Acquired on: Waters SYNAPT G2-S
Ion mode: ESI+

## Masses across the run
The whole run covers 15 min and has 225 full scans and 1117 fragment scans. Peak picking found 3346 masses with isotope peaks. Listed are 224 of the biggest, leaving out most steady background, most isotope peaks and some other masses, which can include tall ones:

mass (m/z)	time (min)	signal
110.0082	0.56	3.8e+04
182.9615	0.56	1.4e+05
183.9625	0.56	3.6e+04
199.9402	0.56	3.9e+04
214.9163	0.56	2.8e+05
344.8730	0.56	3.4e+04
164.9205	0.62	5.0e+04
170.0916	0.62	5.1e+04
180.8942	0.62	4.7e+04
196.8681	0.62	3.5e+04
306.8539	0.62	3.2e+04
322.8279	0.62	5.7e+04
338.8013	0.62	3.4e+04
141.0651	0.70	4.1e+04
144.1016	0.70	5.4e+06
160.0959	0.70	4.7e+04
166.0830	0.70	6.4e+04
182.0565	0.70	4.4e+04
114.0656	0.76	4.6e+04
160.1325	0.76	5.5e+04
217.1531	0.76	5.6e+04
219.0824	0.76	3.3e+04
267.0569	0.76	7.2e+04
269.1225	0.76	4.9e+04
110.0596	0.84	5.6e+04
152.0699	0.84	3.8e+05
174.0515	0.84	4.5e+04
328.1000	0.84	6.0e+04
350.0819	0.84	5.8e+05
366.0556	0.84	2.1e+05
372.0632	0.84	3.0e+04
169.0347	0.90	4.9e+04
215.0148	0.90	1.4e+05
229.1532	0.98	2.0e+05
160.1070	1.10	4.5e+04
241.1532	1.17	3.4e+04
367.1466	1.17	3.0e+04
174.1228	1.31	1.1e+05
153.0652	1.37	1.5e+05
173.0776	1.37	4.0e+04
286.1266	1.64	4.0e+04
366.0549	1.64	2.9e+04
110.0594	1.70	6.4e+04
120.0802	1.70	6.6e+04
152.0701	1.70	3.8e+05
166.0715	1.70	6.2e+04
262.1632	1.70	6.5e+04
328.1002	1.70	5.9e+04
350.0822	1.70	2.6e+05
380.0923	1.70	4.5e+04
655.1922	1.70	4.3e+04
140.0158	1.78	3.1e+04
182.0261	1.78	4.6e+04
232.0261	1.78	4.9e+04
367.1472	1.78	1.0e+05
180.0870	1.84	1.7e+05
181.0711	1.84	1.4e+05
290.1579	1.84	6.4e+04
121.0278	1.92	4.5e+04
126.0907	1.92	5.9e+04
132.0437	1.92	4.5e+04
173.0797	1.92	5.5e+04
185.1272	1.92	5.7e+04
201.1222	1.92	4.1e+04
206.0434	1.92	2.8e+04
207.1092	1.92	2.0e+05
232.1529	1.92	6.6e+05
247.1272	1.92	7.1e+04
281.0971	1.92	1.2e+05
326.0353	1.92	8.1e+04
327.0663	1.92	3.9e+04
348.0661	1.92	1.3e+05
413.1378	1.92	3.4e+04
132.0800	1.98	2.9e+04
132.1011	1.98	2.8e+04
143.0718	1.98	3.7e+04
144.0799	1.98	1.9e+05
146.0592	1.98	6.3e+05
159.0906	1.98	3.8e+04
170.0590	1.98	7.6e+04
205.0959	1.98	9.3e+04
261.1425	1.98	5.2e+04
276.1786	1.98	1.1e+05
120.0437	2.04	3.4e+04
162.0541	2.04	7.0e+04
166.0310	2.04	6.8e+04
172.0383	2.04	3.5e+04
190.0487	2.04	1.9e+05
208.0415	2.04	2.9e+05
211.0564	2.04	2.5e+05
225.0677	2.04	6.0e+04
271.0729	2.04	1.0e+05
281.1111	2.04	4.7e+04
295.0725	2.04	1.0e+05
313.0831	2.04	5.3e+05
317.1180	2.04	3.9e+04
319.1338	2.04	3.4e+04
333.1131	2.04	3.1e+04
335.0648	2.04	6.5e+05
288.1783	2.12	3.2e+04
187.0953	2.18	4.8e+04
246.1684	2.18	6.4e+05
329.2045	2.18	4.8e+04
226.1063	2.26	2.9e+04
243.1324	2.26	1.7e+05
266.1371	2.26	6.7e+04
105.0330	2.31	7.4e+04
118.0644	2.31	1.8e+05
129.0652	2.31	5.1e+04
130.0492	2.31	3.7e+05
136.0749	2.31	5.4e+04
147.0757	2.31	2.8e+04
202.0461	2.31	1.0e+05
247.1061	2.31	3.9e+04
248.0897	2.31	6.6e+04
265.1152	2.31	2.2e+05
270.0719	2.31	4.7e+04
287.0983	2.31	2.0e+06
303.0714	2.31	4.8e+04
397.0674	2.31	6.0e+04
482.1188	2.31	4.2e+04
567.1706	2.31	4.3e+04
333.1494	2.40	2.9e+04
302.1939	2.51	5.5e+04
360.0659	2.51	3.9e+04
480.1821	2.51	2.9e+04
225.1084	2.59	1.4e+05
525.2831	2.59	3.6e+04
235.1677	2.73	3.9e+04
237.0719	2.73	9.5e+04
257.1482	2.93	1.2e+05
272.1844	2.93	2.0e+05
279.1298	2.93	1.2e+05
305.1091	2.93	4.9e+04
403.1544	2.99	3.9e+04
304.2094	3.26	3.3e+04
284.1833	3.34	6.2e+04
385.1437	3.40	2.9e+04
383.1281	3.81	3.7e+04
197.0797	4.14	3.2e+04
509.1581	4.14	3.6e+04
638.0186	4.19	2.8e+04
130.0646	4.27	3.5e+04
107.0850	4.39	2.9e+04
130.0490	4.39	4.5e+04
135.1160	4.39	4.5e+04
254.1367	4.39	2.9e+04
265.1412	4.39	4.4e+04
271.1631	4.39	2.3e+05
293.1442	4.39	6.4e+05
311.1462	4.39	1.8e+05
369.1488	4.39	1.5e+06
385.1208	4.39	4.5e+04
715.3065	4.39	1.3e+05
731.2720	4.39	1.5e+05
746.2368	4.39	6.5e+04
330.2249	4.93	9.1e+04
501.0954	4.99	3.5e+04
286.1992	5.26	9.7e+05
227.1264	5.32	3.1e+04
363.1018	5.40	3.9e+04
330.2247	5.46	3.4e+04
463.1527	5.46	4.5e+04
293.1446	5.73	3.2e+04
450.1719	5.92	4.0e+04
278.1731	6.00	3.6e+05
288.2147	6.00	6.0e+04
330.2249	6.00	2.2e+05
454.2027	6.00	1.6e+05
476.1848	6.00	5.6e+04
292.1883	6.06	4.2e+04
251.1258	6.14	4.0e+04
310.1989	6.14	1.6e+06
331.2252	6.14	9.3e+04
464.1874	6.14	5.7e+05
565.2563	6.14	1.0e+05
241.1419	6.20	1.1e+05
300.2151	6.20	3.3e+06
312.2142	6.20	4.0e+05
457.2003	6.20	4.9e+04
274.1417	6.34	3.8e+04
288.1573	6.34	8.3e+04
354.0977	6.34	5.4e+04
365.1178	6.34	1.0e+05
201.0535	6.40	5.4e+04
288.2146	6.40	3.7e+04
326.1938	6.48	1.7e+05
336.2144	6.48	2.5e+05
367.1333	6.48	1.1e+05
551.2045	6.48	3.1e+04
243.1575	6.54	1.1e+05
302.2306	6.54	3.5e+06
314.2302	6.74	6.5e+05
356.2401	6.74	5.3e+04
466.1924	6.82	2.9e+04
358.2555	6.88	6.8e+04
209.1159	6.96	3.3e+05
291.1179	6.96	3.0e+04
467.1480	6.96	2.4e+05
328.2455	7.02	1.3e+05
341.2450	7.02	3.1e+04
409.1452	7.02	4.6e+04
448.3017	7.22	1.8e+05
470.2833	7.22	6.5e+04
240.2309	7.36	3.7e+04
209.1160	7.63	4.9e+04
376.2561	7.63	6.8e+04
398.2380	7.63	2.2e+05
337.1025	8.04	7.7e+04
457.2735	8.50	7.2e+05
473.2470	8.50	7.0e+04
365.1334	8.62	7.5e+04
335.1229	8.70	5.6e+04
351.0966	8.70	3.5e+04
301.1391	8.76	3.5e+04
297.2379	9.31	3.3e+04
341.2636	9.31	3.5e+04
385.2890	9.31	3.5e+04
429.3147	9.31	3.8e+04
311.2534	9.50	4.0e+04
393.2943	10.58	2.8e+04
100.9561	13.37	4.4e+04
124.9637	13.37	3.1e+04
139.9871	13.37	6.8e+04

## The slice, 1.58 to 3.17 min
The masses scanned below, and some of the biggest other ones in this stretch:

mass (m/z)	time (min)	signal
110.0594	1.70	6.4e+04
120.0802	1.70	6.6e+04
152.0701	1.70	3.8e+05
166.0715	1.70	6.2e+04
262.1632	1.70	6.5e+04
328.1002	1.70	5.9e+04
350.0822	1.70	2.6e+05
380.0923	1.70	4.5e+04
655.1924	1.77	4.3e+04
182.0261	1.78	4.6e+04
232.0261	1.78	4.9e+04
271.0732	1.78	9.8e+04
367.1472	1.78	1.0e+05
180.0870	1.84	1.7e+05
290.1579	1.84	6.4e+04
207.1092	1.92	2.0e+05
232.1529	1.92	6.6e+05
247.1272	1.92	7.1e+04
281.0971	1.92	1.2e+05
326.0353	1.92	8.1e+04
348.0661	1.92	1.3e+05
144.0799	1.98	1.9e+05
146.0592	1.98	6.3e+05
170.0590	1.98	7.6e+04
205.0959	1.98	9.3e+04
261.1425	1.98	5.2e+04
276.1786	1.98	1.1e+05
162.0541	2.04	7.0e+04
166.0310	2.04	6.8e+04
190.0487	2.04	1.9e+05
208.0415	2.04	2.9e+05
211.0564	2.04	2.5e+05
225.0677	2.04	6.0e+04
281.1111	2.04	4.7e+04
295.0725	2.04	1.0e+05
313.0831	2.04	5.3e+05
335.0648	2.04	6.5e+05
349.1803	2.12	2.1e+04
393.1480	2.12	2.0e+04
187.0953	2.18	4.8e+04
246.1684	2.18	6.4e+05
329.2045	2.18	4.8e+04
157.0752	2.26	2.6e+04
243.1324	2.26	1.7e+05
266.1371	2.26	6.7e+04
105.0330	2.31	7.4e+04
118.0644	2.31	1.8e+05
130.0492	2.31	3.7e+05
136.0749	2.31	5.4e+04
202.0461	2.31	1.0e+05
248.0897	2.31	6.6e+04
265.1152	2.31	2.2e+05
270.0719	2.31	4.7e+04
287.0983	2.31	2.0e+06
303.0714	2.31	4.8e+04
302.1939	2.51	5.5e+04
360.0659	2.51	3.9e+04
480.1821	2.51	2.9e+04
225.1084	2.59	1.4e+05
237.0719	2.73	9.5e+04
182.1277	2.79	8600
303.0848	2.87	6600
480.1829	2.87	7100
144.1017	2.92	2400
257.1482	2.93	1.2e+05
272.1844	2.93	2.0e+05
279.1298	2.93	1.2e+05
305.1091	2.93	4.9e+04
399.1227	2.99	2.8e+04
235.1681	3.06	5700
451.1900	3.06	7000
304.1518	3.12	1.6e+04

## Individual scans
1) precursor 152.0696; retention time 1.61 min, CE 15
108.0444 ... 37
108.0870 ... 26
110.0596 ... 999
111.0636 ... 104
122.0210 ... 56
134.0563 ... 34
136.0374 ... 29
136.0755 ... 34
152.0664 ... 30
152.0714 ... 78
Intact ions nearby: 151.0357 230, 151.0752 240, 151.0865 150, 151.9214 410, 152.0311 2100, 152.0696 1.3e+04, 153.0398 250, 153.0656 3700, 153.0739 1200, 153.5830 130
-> Likely formula C8H9NO2 ([M+H]+, ion C8H10NO2+).
Possible structures for C8H9NO2 [M+H]+ (probability):
  Acetaminophen, CC(=O)Nc1ccc(O)cc1 0.16
  something else 0.84
Fragment ions:
  110.0596: C6H8NO+ loss of C2H2O
  152.0714: precursor

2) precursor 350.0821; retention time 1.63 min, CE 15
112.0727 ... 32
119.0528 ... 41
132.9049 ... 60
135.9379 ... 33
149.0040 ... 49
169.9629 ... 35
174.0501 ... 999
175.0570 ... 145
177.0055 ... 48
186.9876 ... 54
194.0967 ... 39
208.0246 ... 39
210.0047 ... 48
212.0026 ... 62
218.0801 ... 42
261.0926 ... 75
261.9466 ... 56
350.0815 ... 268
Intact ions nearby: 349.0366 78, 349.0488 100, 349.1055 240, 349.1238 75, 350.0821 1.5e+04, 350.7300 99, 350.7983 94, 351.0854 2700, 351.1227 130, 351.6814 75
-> Likely formula C14H17NO8 ([M+Na]+, ion C14H17NNaO8+). This ion alone may not settle the call.
Fragment ions:
  175.0570: C5H12NaO5+
  350.0815: precursor

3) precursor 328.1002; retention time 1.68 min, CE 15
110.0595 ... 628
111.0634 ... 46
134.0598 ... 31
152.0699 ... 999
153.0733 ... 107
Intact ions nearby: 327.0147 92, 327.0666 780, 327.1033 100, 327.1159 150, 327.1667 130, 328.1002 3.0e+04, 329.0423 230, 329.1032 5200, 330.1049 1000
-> Comes out with scan 2, and the two masses fit one molecule, C14H17NO8, as [M+Na]+ there and [M+H]+ here. [M+H]+ of C14H17NO8; a weak lead is CC(=O)Nc1ccccc1OC1OC(C(=O)O)C(O)C(O)C1O or something close to it.
Possible structures for C14H17NO8 [M+H]+ (probability):
  CC(=O)Nc1ccccc1OC1OC(C(=O)O)C(O)C(O)C1O 0.41
  Acetaminophen glucuronide, CC(=O)Nc1ccc(OC2OC(C(=O)O)C(O)C(O)C2O)cc1 0.11
  CC(=O)Nc1ccc(OC(=O)C2OC(O)C(O)C(O)C2O)cc1 0.04
  something else 0.44
Fragment ions:
  110.0595: C6H8NO+
  152.0699: C8H10NO2+

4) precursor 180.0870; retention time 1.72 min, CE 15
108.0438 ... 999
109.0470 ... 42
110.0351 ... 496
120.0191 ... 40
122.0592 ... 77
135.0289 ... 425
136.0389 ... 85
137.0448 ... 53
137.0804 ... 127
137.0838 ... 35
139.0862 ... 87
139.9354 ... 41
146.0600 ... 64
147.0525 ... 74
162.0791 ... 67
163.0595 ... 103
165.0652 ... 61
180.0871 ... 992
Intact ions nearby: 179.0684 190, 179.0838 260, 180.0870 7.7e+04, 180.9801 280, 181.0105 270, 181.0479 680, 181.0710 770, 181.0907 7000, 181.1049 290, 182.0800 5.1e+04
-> Likely formula C7H9N5O ([M+H]+, ion C7H10N5O+).
Possible structures for C7H9N5O [M+H]+ (probability):
  CN(C)c1nc2nc[nH]c2c(=O)[nH]1 0.25
  8-(dimethylamino)-3,7-dihydropurin-2-one, CN(C)c1nc2[nH]c(=O)ncc2[nH]1 0.03
  something else 0.72
Fragment ions:
  110.0351: C4H4N3O+ loss of C3H6N2
  135.0289: C5H3N4O+ loss of C2H7N
  137.0448: C5H5N4O+ loss of C2H5N
  180.0871: precursor

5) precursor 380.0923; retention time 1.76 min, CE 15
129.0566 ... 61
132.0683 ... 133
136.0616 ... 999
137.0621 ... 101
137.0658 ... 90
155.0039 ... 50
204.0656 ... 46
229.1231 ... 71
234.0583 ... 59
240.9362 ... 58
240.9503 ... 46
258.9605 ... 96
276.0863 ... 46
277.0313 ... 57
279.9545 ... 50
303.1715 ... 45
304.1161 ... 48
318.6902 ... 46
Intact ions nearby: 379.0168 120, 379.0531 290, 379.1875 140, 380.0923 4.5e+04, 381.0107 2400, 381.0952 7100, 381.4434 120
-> Candidate ion formulas, none certain: C16H18N3O6S+, score 0.08. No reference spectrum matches.

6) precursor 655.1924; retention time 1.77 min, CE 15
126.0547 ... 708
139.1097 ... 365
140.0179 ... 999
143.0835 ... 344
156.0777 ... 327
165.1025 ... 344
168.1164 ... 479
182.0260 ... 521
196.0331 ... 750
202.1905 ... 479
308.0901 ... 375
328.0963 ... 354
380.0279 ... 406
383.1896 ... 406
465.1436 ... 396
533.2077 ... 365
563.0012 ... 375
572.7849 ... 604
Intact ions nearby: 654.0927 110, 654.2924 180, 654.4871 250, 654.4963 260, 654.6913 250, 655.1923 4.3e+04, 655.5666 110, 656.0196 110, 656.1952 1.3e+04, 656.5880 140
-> Tentative composition C28H35N2O16+. This scan alone may not settle the call.
Fragment ions:
  126.0547: C6H8NO2+
  140.0179: C2H6NO6+
  165.1025: C9H13N2O+
  308.0901: C18H14NO4+
  328.0963: C21H14NO3+

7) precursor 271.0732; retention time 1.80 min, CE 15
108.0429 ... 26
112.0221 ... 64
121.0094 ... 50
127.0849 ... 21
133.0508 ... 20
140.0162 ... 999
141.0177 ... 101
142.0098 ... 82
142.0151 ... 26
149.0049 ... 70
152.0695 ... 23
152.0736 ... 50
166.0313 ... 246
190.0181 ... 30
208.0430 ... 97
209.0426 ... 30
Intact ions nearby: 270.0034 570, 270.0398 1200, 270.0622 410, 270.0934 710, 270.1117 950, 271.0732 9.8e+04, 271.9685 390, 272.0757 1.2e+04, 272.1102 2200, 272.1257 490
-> [M+H]+ of C11H14N2O4S; a weak lead is 3-(Cystein-S-yl)paracetamol, CC(=O)Nc1ccc(O)c(SCC(N)C(=O)O)c1 or something close to it.
Possible structures for C11H14N2O4S [M+H]+ (probability):
  3-(Cystein-S-yl)paracetamol, CC(=O)Nc1ccc(O)c(SCC(N)C(=O)O)c1 0.42
  something else 0.58
Fragment ions:
  112.0221: C5H6NS+
  121.0094: C7H5S+
  140.0162: C6H6NOS+
  149.0049: C8H5OS+
  166.0313: C8H8NOS+
  208.0430: C10H10NO2S+ loss of CH5NO2

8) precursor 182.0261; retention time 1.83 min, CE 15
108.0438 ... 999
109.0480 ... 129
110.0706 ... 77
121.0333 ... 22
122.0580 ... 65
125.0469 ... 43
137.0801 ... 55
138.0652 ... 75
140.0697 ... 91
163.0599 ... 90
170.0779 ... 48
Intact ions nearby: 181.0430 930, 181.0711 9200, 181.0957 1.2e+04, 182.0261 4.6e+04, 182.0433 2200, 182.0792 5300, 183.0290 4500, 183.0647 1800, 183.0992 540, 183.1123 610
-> Candidate ion formulas, none certain: C8H8NO2S+, score 0.41. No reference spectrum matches.

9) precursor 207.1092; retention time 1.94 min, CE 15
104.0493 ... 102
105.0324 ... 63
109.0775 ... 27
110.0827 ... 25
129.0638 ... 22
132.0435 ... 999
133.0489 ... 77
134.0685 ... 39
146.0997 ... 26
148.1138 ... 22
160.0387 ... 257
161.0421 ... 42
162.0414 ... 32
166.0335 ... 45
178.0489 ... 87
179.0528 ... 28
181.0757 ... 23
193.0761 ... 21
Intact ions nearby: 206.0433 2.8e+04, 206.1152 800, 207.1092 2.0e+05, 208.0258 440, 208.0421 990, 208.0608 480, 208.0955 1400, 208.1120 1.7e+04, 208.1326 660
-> [M+Na]+ of C9H16N2O2; best candidate, uncertain: N-[3-(2-oxopyrrolidin-1-yl)propyl]acetamide, CC(=O)NCCCN1CCCC1=O. This ion alone may not settle the call.
Fragment ions:
  104.0493: C7H6N+
  132.0435: C6H7NNaO+ loss of C3H9NO

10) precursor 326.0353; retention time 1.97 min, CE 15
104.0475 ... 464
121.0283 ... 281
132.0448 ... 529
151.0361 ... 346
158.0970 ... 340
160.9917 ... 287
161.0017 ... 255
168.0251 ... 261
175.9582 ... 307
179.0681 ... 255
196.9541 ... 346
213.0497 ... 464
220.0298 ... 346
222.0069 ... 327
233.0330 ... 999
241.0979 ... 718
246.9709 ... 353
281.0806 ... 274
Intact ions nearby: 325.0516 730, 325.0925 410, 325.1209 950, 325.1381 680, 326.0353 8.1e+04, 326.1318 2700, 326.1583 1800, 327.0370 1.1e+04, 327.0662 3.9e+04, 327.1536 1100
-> Composition C11H12N5O3S2+; not identified further. This scan alone may not settle the call.

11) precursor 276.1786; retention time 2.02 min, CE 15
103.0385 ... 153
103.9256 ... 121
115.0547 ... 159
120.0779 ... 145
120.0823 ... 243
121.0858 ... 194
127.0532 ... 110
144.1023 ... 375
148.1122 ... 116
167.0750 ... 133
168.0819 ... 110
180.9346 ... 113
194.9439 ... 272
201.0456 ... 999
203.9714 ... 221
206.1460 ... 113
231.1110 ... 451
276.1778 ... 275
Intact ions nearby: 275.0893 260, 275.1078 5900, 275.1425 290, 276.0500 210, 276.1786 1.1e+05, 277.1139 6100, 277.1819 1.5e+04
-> Small ions: 148.1122 C10H14N+, 121.0858 C5H13O3+, 115.0547 C9H7+, 103.0385 C4H7O3+. Formula: undetermined. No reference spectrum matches.

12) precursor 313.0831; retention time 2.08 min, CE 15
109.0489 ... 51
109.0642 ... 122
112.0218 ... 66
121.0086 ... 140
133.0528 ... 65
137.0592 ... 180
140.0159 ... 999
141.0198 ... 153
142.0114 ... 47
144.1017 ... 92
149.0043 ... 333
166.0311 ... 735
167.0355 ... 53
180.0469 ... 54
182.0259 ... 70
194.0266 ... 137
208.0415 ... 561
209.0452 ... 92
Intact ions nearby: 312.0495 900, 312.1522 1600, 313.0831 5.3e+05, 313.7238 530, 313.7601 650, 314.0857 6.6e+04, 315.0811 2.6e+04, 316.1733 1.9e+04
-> Likely Acetaminophen mercapturate, CC(=O)Nc1ccc(O)c(SCC(NC(C)=O)C(=O)O)c1 (C13H16N2O5S, [M+H]+). Class: Carboxylic acids and derivatives.
Possible structures for C13H16N2O5S [M+H]+ (probability):
  Acetaminophen mercapturate, CC(=O)Nc1ccc(O)c(SCC(NC(C)=O)C(=O)O)c1 0.76
  something else 0.24
Fragment ions:
  109.0489: C3H9O4+
  109.0642: C7H9O+
  112.0218: C5H6NS+
  137.0592: C8H9O2+
  140.0159: C6H6NOS+
  144.1017: C7H14NO2+
  149.0043: C8H5OS+
  166.0311: C8H8NOS+
  180.0469: C9H10NOS+
  182.0259: C8H8NO2S+ from *Sc1cc(NC(C)=O)ccc1O
  194.0266: C9H8NO2S+
  208.0415: C10H10NO2S+

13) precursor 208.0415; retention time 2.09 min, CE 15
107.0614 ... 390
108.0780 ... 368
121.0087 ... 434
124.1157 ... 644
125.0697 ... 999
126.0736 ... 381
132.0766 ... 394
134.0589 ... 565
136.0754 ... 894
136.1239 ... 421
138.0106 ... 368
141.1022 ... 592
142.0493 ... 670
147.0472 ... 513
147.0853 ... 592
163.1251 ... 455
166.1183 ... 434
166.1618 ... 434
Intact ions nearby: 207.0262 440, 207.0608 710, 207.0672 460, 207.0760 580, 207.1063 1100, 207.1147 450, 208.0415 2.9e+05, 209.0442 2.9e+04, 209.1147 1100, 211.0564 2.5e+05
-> Comes out with scan 12, whose fragments include this mass, so it may be a piece broken off in the ion source. Going by this scan only: Composition C10H10NO2S+; not identified further. This scan alone may not settle the call. Much of the strong signal is not assigned to this ion.

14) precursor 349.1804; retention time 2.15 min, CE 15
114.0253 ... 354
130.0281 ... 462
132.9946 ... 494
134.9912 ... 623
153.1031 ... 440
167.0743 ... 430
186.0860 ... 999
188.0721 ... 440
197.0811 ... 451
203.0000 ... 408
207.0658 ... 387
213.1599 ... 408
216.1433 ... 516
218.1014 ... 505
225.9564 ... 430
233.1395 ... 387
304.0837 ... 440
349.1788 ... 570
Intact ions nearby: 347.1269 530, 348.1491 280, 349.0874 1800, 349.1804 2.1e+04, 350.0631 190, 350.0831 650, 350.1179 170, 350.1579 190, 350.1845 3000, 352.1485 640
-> Formula: undetermined. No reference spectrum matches.

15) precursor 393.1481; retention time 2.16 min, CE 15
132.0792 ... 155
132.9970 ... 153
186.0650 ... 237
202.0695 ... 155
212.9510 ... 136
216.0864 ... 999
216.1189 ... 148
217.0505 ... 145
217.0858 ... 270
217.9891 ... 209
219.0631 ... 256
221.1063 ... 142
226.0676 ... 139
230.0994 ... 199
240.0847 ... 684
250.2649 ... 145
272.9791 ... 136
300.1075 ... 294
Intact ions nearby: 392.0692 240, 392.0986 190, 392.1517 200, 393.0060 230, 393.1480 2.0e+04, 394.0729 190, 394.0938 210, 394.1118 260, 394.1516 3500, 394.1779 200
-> [M+H]+ of C16H20N6O6; best candidate, uncertain: COC(=O)NC(C(=O)OC)C(O)Cc1c(C)nc2n(C)c3nc[nH]c3c(=O)n12. This scan alone may not settle the call.
Possible structures for C16H20N6O6 [M+H]+ (probability):
  COC(=O)NC(C(=O)OC)C(O)Cc1c(C)nc2n(C)c3nc[nH]c3c(=O)n12 0.56
  something else 0.44
Fragment ions:
  300.1075: C14H14N5O3+ loss of C2H7NO3

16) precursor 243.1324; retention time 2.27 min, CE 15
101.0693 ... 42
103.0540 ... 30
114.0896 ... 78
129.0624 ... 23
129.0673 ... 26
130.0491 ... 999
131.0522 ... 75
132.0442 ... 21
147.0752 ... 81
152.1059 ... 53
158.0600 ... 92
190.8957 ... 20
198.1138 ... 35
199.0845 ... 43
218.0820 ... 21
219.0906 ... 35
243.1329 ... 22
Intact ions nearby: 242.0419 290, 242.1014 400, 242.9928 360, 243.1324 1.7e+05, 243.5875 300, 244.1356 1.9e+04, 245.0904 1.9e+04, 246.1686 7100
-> Likely formula C11H18N2O4 ([M+H]+, ion C11H19N2O4+).
Possible structures for C11H18N2O4 [M+H]+ (probability):
  C=CCCCC(=O)NC(CCC(N)=O)C(=O)O (in silico) 0.12
  something else 0.88
Fragment ions:
  130.0491: C5H8NO3+
  147.0752: C5H11N2O3+ loss of C6H8O
  152.1059: C9H14NO+ loss of C2H5NO3
  158.0600: C10H8NO+
  243.1329: precursor

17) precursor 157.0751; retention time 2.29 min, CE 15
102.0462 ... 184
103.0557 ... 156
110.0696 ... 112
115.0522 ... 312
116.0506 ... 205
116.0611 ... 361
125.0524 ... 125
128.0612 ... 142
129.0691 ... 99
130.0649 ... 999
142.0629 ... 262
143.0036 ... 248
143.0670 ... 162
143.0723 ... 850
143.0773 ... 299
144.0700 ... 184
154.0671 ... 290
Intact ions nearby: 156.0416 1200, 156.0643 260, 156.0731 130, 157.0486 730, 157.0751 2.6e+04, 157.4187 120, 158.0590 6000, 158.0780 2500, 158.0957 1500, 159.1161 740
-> Tentative composition C10H9N2+.

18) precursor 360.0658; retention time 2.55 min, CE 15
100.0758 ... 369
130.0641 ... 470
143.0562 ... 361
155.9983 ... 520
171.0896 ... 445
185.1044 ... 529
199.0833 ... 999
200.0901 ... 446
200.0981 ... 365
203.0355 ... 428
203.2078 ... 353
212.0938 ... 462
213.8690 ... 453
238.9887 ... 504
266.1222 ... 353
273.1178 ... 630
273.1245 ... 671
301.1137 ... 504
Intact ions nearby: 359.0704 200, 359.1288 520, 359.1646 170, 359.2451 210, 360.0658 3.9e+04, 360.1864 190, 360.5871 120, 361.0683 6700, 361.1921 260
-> Formula: undetermined. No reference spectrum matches.

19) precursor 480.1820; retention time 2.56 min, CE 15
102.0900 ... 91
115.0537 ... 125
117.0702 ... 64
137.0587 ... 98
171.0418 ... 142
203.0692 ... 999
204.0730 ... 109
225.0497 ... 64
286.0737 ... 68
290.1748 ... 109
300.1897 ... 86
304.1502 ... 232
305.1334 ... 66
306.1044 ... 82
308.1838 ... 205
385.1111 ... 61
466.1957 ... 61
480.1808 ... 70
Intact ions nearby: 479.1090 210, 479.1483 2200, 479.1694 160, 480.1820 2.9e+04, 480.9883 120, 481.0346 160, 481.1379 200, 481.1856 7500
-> Losses from the precursor: C6H8O6 to 304.1502. Small ions: 117.0702 C9H9+. Candidate ion formulas, none certain: C18H30N3O12+, score 0.13. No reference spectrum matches.

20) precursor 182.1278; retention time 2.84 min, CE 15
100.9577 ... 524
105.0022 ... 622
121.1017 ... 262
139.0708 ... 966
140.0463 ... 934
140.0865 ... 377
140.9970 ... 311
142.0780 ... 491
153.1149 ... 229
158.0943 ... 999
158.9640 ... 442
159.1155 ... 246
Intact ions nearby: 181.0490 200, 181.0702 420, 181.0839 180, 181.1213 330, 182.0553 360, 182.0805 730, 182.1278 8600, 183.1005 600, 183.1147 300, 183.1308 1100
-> Composition C9H16N3O+; not identified further. This scan alone may not settle the call. Much of the strong signal is not assigned to this ion.

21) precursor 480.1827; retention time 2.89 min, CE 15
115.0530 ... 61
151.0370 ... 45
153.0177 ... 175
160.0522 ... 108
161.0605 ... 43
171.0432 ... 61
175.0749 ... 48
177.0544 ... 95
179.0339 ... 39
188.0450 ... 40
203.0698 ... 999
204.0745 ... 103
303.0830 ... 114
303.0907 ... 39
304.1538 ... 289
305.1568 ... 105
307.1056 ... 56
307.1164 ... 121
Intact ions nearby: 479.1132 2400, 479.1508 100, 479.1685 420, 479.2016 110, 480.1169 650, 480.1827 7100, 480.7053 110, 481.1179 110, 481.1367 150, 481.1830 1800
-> Losses from the precursor: C6H8O6 to 304.1538. Candidate ion formulas, none certain: C18H30N3O12+, score 0.21. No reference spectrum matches.

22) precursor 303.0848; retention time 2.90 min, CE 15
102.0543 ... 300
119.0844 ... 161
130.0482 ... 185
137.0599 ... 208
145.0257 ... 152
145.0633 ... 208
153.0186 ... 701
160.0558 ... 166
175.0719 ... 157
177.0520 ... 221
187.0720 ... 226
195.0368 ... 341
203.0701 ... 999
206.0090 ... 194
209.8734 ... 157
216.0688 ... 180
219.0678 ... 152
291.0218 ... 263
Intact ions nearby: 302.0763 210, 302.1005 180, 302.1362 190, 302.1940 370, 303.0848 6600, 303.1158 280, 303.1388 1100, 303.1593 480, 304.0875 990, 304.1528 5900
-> Tentative composition C16H15O6+. This scan alone may not settle the call. Much of the strong signal is not assigned to this ion.

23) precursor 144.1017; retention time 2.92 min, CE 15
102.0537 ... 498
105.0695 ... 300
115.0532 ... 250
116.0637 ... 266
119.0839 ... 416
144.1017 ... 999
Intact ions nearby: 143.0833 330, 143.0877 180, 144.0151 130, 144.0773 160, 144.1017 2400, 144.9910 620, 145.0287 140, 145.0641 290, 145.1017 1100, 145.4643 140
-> Composition C7H14NO2+; not identified further. The spectrum may be mixed.

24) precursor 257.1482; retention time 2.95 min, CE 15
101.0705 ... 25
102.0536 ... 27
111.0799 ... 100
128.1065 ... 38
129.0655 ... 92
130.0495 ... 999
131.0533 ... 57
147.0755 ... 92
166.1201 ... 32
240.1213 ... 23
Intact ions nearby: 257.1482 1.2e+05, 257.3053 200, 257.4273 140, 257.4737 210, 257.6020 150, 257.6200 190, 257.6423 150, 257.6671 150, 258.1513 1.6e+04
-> Likely formula C12H20N2O4 ([M+H]+, ion C12H21N2O4+).
Possible structures for C12H20N2O4 [M+H]+ (probability):
  C=CCCCCC(=O)NC(CCC(N)=O)C(=O)O (in silico) 0.08
  N(2)-[(2E)-3-methylhex-2-enoyl]-glutamine, CCCC(C)=CC(=O)NC(CCC(N)=O)C(=O)O 0.03
  something else 0.89
Fragment ions:
  111.0799: C7H11O+
  129.0655: C5H9N2O2+
  130.0495: C5H8NO3+
  147.0755: C5H11N2O3+

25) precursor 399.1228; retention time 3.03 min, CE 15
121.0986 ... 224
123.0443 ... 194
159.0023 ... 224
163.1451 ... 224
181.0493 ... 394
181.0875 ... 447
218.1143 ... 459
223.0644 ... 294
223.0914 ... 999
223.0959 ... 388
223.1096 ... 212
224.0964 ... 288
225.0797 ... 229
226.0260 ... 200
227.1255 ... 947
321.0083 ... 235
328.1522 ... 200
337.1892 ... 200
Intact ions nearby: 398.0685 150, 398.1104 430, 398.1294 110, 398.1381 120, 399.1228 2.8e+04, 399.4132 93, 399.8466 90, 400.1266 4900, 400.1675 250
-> Losses from the precursor: C6H8O6 to 223.0914. Candidate ion formulas, none certain: C17H23N2O7S+, score 0.12. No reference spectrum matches.

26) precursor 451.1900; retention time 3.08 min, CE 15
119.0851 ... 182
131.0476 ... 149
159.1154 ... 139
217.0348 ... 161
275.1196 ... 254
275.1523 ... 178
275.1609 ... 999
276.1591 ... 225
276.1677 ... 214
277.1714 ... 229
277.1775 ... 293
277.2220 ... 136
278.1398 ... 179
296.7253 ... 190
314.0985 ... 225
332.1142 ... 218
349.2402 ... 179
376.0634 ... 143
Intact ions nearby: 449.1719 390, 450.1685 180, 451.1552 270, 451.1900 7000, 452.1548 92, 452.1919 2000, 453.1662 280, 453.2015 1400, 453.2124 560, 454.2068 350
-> Tentative composition C21H32NaO9+. The call may need more than this one scan.
Fragment ions:
  119.0851: C9H11+
  131.0476: C7H8NaO+
  217.0348: C8H9O7+
  275.1609: C15H24NaO3+
  277.1775: C15H26NaO3+

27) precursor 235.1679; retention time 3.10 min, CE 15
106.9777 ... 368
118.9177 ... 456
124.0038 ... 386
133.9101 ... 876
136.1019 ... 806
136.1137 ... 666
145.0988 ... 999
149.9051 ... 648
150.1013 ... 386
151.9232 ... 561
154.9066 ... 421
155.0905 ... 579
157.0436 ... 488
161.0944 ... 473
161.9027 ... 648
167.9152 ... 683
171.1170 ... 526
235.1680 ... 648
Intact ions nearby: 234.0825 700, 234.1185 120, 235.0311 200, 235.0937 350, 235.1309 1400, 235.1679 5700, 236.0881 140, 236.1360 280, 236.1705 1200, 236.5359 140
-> Tentative composition C15H23O2+. This scan alone may not settle the call. Much of the strong signal is not assigned to this ion.

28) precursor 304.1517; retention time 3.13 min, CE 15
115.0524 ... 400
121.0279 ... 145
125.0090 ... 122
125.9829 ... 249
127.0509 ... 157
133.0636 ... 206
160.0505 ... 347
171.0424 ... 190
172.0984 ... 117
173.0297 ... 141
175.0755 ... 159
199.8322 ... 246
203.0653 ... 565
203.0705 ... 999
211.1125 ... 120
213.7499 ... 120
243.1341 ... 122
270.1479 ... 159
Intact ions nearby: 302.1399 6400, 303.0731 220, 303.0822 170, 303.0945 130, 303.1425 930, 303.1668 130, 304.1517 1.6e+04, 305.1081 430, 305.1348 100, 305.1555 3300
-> Tentative composition C17H22NO4+. This scan alone may not settle the call.

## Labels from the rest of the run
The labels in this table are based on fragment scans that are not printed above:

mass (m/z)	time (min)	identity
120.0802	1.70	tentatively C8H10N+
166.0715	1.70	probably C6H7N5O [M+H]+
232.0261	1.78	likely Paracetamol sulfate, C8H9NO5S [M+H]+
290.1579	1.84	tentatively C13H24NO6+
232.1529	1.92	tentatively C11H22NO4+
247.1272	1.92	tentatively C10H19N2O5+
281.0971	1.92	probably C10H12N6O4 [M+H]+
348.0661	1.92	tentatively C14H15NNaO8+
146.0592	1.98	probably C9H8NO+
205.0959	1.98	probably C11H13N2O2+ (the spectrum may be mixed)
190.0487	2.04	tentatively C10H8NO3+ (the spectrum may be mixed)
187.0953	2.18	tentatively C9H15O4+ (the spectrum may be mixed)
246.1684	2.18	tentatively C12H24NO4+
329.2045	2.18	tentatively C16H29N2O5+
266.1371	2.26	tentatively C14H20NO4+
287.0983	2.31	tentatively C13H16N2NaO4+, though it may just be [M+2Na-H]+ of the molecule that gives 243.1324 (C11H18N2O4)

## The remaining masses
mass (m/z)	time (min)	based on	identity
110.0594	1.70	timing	probably an in-source fragment of the molecule that gives 328.1002 (tentatively CC(=O)Nc1ccccc1OC1OC(C(=O)O)C(O)C(O)C1O or an isomer)
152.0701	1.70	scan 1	probably C8H9NO2 [M+H]+
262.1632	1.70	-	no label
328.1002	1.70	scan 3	tentatively CC(=O)Nc1ccccc1OC1OC(C(=O)O)C(O)C(O)C1O or an isomer, C14H17NO8 [M+H]+
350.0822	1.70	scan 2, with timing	probably [M+Na]+ of the molecule that gives 328.1002 (tentatively CC(=O)Nc1ccccc1OC1OC(C(=O)O)C(O)C(O)C1O or an isomer)
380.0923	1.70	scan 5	no label
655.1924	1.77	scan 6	tentatively C28H35N2O16+
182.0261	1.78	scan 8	no label
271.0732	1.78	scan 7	tentatively 3-(Cystein-S-yl)paracetamol or an isomer, C11H14N2O4S [M+H]+
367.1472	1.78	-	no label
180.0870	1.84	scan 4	probably C7H9N5O [M+H]+
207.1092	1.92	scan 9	tentatively N-[3-(2-oxopyrrolidin-1-yl)propyl]acetamide, C9H16N2O2 [M+Na]+
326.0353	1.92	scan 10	probably C11H12N5O3S2+
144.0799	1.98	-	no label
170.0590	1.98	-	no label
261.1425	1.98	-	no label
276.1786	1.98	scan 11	no label
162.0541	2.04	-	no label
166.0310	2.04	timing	probably an in-source fragment of the molecule that gives 313.0831 (likely Acetaminophen mercapturate)
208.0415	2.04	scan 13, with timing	C10H10NO2S+, probably an in-source fragment of the molecule that gives 313.0831 (likely Acetaminophen mercapturate)
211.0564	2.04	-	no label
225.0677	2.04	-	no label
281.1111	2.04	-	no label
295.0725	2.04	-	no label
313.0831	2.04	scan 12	likely Acetaminophen mercapturate, C13H16N2O5S [M+H]+
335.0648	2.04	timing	probably [M+Na]+ of the molecule that gives 313.0831 (likely Acetaminophen mercapturate)
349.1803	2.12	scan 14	no label
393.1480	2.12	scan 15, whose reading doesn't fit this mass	no label
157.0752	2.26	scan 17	tentatively C10H9N2+
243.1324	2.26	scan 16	probably C11H18N2O4 [M+H]+
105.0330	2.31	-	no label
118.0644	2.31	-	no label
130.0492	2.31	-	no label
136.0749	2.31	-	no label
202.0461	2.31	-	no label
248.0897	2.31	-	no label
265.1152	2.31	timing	probably [M+Na]+ of the molecule that gives 243.1324 (C11H18N2O4)
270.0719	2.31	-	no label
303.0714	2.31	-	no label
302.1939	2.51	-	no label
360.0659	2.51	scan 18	no label
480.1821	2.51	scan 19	no label
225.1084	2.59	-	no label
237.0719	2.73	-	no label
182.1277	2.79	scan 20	probably C9H16N3O+ (the spectrum may be mixed)
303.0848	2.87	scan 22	tentatively C16H15O6+ (the spectrum may be mixed)
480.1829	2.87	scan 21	no label
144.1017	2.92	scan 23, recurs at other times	probably C7H14NO2+ (the spectrum may be mixed) (perhaps background, or a peak's tail)
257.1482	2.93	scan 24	probably C12H20N2O4 [M+H]+
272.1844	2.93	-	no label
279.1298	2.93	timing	probably [M+Na]+ of the molecule that gives 257.1482 (C12H20N2O4)
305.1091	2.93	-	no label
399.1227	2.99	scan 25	no label
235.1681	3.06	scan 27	tentatively C15H23O2+ (the spectrum may be mixed)
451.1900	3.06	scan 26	tentatively C21H32NaO9+
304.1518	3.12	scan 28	tentatively C17H22NO4+

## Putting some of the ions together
- At 1.70 min, 3 masses probably come from one molecule, tentatively CC(=O)Nc1ccccc1OC1OC(C(=O)O)C(O)C(O)C1O or an isomer (C14H17NO8): 328.1002 [M+H]+, 350.0822 [M+Na]+ and 110.0594 fragment.
- At 2.04 min, 4 masses probably come from one molecule, likely Acetaminophen mercapturate (C13H16N2O5S): 313.0831 [M+H]+, 335.0648 [M+Na]+, 166.0310 fragment and 208.0415 fragment.
- At 2.26 min, 2 masses probably come from one molecule, C11H18N2O4: 243.1324 [M+H]+ and 265.1152 [M+Na]+.
- At 2.93 min, 2 masses probably come from one molecule, C12H20N2O4: 257.1482 [M+H]+ and 279.1298 [M+Na]+.